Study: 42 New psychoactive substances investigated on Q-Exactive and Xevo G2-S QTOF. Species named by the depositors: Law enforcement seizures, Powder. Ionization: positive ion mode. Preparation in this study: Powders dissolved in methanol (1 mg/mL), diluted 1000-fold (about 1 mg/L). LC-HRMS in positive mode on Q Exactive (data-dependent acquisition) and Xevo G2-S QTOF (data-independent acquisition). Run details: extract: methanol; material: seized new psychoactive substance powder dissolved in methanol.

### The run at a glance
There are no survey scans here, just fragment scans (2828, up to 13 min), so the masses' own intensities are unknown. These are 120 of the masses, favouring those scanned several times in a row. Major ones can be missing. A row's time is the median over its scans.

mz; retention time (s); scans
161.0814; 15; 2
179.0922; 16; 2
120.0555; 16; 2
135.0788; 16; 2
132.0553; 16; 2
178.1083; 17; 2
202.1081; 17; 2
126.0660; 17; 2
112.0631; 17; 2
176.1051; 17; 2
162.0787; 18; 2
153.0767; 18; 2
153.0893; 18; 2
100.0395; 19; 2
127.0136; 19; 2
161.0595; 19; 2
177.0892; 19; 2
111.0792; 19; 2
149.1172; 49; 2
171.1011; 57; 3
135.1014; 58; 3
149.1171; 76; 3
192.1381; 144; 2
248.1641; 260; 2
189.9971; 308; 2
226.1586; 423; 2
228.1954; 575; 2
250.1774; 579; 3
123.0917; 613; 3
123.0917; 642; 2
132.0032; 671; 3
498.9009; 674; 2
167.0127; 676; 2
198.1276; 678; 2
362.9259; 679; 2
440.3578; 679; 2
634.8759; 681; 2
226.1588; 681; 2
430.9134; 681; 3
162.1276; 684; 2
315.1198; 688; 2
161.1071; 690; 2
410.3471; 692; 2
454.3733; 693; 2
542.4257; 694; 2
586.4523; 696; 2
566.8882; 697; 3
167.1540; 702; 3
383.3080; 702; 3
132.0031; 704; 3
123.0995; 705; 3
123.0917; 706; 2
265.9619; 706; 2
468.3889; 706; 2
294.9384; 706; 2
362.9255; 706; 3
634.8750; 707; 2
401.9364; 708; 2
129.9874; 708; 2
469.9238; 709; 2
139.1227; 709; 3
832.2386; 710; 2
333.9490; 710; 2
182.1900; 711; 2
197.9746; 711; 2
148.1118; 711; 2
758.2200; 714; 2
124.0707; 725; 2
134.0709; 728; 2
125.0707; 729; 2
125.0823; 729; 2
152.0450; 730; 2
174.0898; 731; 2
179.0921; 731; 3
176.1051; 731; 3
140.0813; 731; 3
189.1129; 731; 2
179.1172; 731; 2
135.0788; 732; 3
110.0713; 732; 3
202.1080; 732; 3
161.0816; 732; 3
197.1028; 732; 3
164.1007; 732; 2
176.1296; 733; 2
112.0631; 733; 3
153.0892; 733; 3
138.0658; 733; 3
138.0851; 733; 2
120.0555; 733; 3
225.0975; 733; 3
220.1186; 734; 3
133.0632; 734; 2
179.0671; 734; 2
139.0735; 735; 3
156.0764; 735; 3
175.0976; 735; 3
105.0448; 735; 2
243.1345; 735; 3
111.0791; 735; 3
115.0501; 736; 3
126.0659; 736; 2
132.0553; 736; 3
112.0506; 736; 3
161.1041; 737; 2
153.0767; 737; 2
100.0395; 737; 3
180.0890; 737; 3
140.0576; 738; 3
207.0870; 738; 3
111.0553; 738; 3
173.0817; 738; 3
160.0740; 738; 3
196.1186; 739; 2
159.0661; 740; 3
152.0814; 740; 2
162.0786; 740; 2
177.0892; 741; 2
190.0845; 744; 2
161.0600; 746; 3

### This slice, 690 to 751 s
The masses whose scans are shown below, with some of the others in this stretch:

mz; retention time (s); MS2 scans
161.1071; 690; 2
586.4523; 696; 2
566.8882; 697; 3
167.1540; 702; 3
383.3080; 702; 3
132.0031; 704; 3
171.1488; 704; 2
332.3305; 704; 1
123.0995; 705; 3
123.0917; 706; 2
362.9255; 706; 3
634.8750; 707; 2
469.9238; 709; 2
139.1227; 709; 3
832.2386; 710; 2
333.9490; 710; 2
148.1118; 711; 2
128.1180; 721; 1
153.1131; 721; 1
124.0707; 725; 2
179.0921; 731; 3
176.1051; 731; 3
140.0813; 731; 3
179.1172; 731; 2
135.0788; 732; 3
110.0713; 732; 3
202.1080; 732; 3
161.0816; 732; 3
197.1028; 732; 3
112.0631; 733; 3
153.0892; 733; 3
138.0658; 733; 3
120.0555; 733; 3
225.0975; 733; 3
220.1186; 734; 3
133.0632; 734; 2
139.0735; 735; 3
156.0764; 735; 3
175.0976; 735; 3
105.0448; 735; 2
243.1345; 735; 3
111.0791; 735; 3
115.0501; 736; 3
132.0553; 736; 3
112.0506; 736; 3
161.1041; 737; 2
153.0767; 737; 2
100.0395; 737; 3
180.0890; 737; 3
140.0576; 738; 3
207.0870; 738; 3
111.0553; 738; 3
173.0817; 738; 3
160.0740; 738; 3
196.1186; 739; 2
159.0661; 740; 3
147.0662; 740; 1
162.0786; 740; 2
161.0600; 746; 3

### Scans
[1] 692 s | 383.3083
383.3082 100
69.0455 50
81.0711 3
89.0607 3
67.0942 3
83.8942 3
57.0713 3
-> Small ions: 89.0607 C4H9O2+, 81.0711 C6H9+, 69.0455 C3H5N2+, 57.0713 C4H9+. Tentative formulas, best first: C22H43N2OS+, score 0.14; C25H39N2O+, score 0.09. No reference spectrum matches.

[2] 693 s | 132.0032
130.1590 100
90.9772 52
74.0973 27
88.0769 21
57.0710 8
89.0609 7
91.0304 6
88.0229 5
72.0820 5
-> No formula scored well. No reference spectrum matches.

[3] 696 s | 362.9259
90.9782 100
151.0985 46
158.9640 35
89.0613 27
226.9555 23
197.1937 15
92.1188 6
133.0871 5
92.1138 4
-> Likely salt cluster ion. A better scan would help confirm this.

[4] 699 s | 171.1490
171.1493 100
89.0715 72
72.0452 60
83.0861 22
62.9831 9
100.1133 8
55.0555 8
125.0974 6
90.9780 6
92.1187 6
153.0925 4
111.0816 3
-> Likely 3-Cyclohexyl-1,1-dimethylurea, CN(C)C(=O)NC1CCCCC1 (C9H18N2O, [M+H]+).
Assigned peaks:
- 171.1493 precursor
- 125.0974 C8H13O+ loss of CH6N2
- 111.0816 C7H11O+ loss of C2H8N2
- 100.1133 C6H14N+ (*NC1CCCCC1)
- 89.0715 C3H9N2O+ loss of C6H10
- 83.0861 C6H11+ (*C1CCCCC1)
- 72.0452 C3H6NO+ loss of C6H13N
- 55.0555 C4H7+ loss of C5H12N2O
Chance of each structure for C9H18N2O [M+H]+:
- 0.71 3-Cyclohexyl-1,1-dimethylurea, CN(C)C(=O)NC1CCCCC1
- 0.29 other

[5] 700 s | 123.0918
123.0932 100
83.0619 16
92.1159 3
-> Ion formula C7H11N2+; adduct and structure open.
Assigned peaks:
- 123.0932 precursor
- 83.0619 C4H7N2+ loss of C3H4

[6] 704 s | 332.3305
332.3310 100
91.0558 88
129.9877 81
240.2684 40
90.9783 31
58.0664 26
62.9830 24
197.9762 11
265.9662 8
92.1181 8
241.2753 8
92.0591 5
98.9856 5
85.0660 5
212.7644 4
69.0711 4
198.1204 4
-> Benzyl-dimethyl-tetradecylammonium, CCCCCCCCCCCCCC[N+](C)(C)Cc1ccccc1 or a close isomer (C23H42N, [M]+). Class: Benzene and substituted derivatives.
Assigned peaks:
- 332.3310 precursor
- 240.2684 C16H34N+ loss of C7H8
- 91.0558 C7H7+
- 69.0711 C5H9+
- 58.0664 C3H8N+
Chance of each structure for C23H42N [M]+:
- 0.44 Benzyl-dimethyl-tetradecylammonium, CCCCCCCCCCCCCC[N+](C)(C)Cc1ccccc1
- 0.56 other

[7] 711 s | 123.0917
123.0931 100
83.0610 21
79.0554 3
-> C7H11N2+; most likely C7H10N2 as [M+H]+. No structure assigned.
Assigned peaks:
- 123.0931 precursor
- 83.0610 C4H7N2+ loss of C3H4
- 79.0554 C6H7+ loss of CH4N2

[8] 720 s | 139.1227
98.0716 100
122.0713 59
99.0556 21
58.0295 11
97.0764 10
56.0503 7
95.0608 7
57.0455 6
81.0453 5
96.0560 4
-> Ion formula probably C8H15N2+. This ion alone may not settle the call. Some main peaks are unassigned, so the spectrum may be mixed.

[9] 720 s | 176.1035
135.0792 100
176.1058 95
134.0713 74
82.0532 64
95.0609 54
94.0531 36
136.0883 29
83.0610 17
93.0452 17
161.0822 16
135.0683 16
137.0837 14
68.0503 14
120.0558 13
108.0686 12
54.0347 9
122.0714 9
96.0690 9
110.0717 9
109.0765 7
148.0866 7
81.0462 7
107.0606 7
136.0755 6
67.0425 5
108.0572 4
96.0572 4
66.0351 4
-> Ion formula C9H15NNaO+; adduct and structure open. This ion alone may not settle the call.
Assigned peaks:
- 176.1058 precursor
- 135.0792 C7H12NaO+ loss of C2H3N
- 68.0503 C4H6N+ loss of C5H9NaO
- 66.0351 C4H4N+ loss of C5H11NaO
- 54.0347 C3H4N+ loss of C6H11NaO

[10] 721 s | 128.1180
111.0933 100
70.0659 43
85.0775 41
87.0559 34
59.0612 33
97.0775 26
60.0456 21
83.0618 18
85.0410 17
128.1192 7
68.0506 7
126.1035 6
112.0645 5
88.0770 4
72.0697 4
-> Ion formula C6H14N3+; adduct and structure open.
Assigned peaks:
- 128.1192 precursor
- 111.0933 C6H11N2+ loss of NH3
- 97.0775 C5H9N2+ loss of CH5N
- 85.0775 C4H9N2+ loss of C2H5N
- 83.0618 C4H7N2+ loss of C2H7N
- 70.0659 C4H8N+ loss of C2H6N2
- 68.0506 C4H6N+ loss of C2H8N2
- 59.0612 C2H7N2+ loss of C4H7N

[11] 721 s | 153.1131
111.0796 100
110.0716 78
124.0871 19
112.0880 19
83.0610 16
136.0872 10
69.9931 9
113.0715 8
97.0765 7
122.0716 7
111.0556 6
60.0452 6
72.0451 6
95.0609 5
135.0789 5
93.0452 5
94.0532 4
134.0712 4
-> Ion formula probably C7H13N4+.
Assigned peaks:
- 136.0872 C7H10N3+ loss of NH3
- 124.0871 C6H10N3+ loss of CH3N
- 122.0716 C6H8N3+ loss of CH5N
- 112.0880 C5H10N3+ loss of C2H3N
- 110.0716 C5H8N3+ loss of C2H5N
- 97.0765 C5H9N2+ loss of C2H4N2
- 95.0609 C5H7N2+ loss of C2H6N2
- 93.0452 C5H5N2+ loss of C2H8N2
- 83.0610 C4H7N2+ loss of C3H6N2

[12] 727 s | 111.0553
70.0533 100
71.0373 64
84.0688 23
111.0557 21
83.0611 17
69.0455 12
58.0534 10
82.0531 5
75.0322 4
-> Ion formula C5H7N2O+; adduct and structure open.
Assigned peaks:
- 111.0557 precursor
- 83.0611 C4H7N2+ loss of CO
- 69.0455 C3H5N2+ loss of C2H2O

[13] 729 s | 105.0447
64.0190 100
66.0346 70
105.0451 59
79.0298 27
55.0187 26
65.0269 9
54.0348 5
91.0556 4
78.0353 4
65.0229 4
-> Ion formula probably C6H5N2+.
Assigned peaks:
- 105.0451 precursor
- 79.0298 C4H3N2+ loss of C2H2
- 78.0353 C5H4N+ loss of HCN
- 66.0346 C4H4N+ loss of C2HN
- 64.0190 C4H2N+ loss of C2H3N

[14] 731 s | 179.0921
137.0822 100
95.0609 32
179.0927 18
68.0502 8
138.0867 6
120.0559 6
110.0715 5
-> C8H11N4O+; most likely C8H10N4O as [M+H]+. No structure assigned.
Assigned peaks:
- 179.0927 precursor
- 137.0822 C6H9N4+ loss of C2H2O
- 120.0559 C6H6N3+ loss of C2H5NO
- 110.0715 C5H8N3+ loss of C3H3NO
- 95.0609 C5H7N2+ loss of C3H4N2O
- 68.0502 C4H6N+ loss of C4H5N3O

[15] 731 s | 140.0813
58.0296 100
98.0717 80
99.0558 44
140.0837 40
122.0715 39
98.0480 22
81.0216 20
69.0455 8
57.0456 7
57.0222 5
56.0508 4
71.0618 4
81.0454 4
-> Ion formula C6H10N3O+; adduct and structure open. Class: Organonitrogen compounds.
Assigned peaks:
- 140.0837 precursor
- 122.0715 C6H8N3+ loss of H2O
- 99.0558 C4H7N2O+ loss of C2H3N
- 98.0717 C4H8N3+ loss of C2H2O
- 81.0454 C4H5N2+ loss of C2H5NO
- 71.0618 C3H7N2+ loss of C3H3NO
- 69.0455 C3H5N2+ loss of C3H5NO
- 58.0296 C2H4NO+ loss of C4H6N2
- 57.0456 C2H5N2+ loss of C4H5NO
- 56.0508 C3H6N+ loss of C3H4N2O

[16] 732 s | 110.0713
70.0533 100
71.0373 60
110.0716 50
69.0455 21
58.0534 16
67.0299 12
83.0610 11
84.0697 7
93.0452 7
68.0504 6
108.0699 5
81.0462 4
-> C5H8N3+; most likely C5H7N3 as [M+H]+. No structure assigned.
Assigned peaks:
- 110.0716 precursor
- 93.0452 C5H5N2+ loss of NH3
- 83.0610 C4H7N2+ loss of HCN
- 81.0462 C4H5N2+ loss of CH3N
- 69.0455 C3H5N2+ loss of C2H3N
- 68.0504 C4H6N+ loss of CH2N2
- 67.0299 C3H3N2+ loss of C2H5N

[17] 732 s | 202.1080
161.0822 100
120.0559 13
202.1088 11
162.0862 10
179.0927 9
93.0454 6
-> Ion formula C10H12N5+; adduct and structure open.
Assigned peaks:
- 202.1088 precursor
- 161.0822 C8H9N4+ loss of C2H3N
- 120.0559 C6H6N3+ loss of C4H6N2
- 93.0454 C5H5N2+ loss of C5H7N3

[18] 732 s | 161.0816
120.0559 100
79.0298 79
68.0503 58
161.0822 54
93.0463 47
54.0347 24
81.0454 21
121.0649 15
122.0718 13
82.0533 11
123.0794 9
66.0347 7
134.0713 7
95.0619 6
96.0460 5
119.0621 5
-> Ion formula C8H9N4+; adduct and structure open.
Assigned peaks:
- 161.0822 precursor
- 134.0713 C7H8N3+ loss of HCN
- 122.0718 C6H8N3+ loss of C2HN
- 120.0559 C6H6N3+ loss of C2H3N
- 119.0621 C7H7N2+ loss of CH2N2
- 95.0619 C5H7N2+ loss of C3H2N2
- 93.0463 C5H5N2+ loss of C3H4N2
- 81.0454 C4H5N2+ loss of C4H4N2
- 79.0298 C4H3N2+ loss of C4H6N2
- 68.0503 C4H6N+ loss of C4H3N3
- 66.0347 C4H4N+ loss of C4H5N3
- 54.0347 C3H4N+ loss of C5H5N3

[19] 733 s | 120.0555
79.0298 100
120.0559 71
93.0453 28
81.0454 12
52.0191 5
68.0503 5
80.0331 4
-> Ion formula C6H6N3+; adduct and structure open.
Assigned peaks:
- 120.0559 precursor
- 93.0453 C5H5N2+ loss of HCN
- 81.0454 C4H5N2+ loss of C2HN
- 79.0298 C4H3N2+ loss of C2H3N
- 52.0191 C3H2N+ loss of C3H4N2

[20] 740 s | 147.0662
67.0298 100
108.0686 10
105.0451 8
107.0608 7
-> Ion formula C7H7N4+; adduct and structure open. Possibly formed in the source.
Assigned peaks:
- 107.0608 C6H7N2+ loss of CN2
- 105.0451 C6H5N2+ loss of CH2N2
- 67.0298 C3H3N2+ loss of C4H4N2

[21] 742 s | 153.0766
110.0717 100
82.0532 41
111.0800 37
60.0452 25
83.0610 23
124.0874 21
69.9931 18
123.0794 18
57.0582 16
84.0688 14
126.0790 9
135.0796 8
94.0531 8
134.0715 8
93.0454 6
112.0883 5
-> Ion formula C6H9N4O+; adduct and structure open. This ion alone may not settle the call.
Assigned peaks:
- 110.0717 C5H8N3+ loss of HNCO
- 93.0454 C5H5N2+ loss of CH4N2O
- 83.0610 C4H7N2+ loss of C2H2N2O
- 60.0452 C2H6NO+ loss of C4H3N3

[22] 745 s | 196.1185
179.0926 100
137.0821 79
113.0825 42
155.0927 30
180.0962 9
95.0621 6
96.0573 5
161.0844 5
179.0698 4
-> Ion formula C8H14N5O+; adduct and structure open.
Assigned peaks:
- 179.0926 C8H11N4O+ loss of NH3
- 155.0927 C6H11N4O+ loss of C2H3N
- 137.0821 C6H9N4+ loss of C2H5NO
- 113.0825 C4H9N4+ loss of C4H5NO
- 95.0621 C5H7N2+ loss of C3H7N3O

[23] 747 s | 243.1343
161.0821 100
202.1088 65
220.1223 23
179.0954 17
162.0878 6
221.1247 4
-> Ion formula C12H15N6+; adduct and structure open. This ion alone may not settle the call.
Assigned peaks:
- 202.1088 C10H12N5+ loss of C2H3N
- 161.0821 C8H9N4+ loss of C4H6N2

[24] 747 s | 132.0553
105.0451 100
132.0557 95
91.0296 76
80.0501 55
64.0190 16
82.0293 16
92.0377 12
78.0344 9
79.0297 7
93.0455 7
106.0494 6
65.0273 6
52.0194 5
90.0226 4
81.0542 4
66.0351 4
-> Ion formula C7H6N3+; adduct and structure open.
Assigned peaks:
- 132.0557 precursor
- 105.0451 C6H5N2+ loss of HCN
- 93.0455 C5H5N2+ loss of C2HN
- 91.0296 C5H3N2+ loss of C2H3N
- 79.0297 C4H3N2+ loss of C3H3N
- 78.0344 C5H4N+ loss of C2H2N2
- 66.0351 C4H4N+ loss of C3H2N2
- 64.0190 C4H2N+ loss of C3H4N2
- 52.0194 C3H2N+ loss of C4H4N2

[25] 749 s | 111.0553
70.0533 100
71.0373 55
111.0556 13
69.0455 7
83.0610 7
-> Ion formula C5H7N2O+; adduct and structure open.
Assigned peaks:
- 111.0556 precursor
- 83.0610 C4H7N2+ loss of CO
- 69.0455 C3H5N2+ loss of C2H2O

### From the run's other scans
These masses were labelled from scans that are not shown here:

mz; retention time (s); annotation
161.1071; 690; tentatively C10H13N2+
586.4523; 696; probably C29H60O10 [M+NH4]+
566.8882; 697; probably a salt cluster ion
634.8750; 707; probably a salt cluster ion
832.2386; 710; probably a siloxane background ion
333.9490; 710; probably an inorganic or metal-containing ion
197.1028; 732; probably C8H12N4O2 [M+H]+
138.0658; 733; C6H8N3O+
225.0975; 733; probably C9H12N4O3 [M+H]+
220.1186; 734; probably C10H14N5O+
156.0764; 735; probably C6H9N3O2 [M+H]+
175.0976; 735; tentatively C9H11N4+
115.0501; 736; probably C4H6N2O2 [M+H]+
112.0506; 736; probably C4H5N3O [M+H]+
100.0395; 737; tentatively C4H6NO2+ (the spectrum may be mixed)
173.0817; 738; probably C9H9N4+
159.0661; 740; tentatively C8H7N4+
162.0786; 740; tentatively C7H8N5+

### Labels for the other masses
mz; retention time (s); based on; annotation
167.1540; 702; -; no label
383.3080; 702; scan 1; no label
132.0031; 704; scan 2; no label
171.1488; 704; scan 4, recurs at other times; likely 3-Cyclohexyl-1,1-dimethylurea, C9H18N2O [M+H]+ (perhaps background, or a peak's tail)
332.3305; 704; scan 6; Benzyl-dimethyl-tetradecylammonium or an isomer, C23H42N [M]+, usually a lab contaminant
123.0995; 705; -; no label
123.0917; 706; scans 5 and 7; probably C7H10N2 [M+H]+
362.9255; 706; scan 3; probably a salt cluster ion
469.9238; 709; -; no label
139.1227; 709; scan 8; tentatively C8H15N2+ (the spectrum may be mixed)
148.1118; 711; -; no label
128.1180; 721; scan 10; C6H14N3+
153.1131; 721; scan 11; tentatively C7H13N4+
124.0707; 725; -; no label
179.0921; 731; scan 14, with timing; probably [M+H-H2O]+ of the molecule that gives 197.1028 (C8H12N4O2)
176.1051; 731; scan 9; probably C9H15NNaO+
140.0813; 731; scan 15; C6H10N3O+
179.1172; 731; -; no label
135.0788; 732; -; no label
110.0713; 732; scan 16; probably C5H7N3 [M+H]+
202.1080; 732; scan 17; C10H12N5+
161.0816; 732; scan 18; C8H9N4+
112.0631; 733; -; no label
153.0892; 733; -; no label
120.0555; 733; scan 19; C6H6N3+
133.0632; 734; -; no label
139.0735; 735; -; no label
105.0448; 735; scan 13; tentatively C6H5N2+
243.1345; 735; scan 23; probably C12H15N6+
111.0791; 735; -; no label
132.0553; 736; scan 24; C7H6N3+
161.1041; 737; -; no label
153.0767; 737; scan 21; probably C6H9N4O+
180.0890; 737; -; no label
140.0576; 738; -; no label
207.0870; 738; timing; probably [M+H-H2O]+ of the molecule that gives 225.0975 (C9H12N4O3)
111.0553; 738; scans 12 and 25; C5H7N2O+
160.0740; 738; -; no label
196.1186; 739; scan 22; C8H14N5O+
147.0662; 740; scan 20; C7H7N4+
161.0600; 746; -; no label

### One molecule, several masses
- At 732 s, 2 masses probably come from one molecule, C8H12N4O2: 197.1028 [M+H]+ and 179.0921 [M+H-H2O]+.
- At 733 s, 2 masses probably come from one molecule, C9H12N4O3: 225.0975 [M+H]+ and 207.0870 [M+H-H2O]+.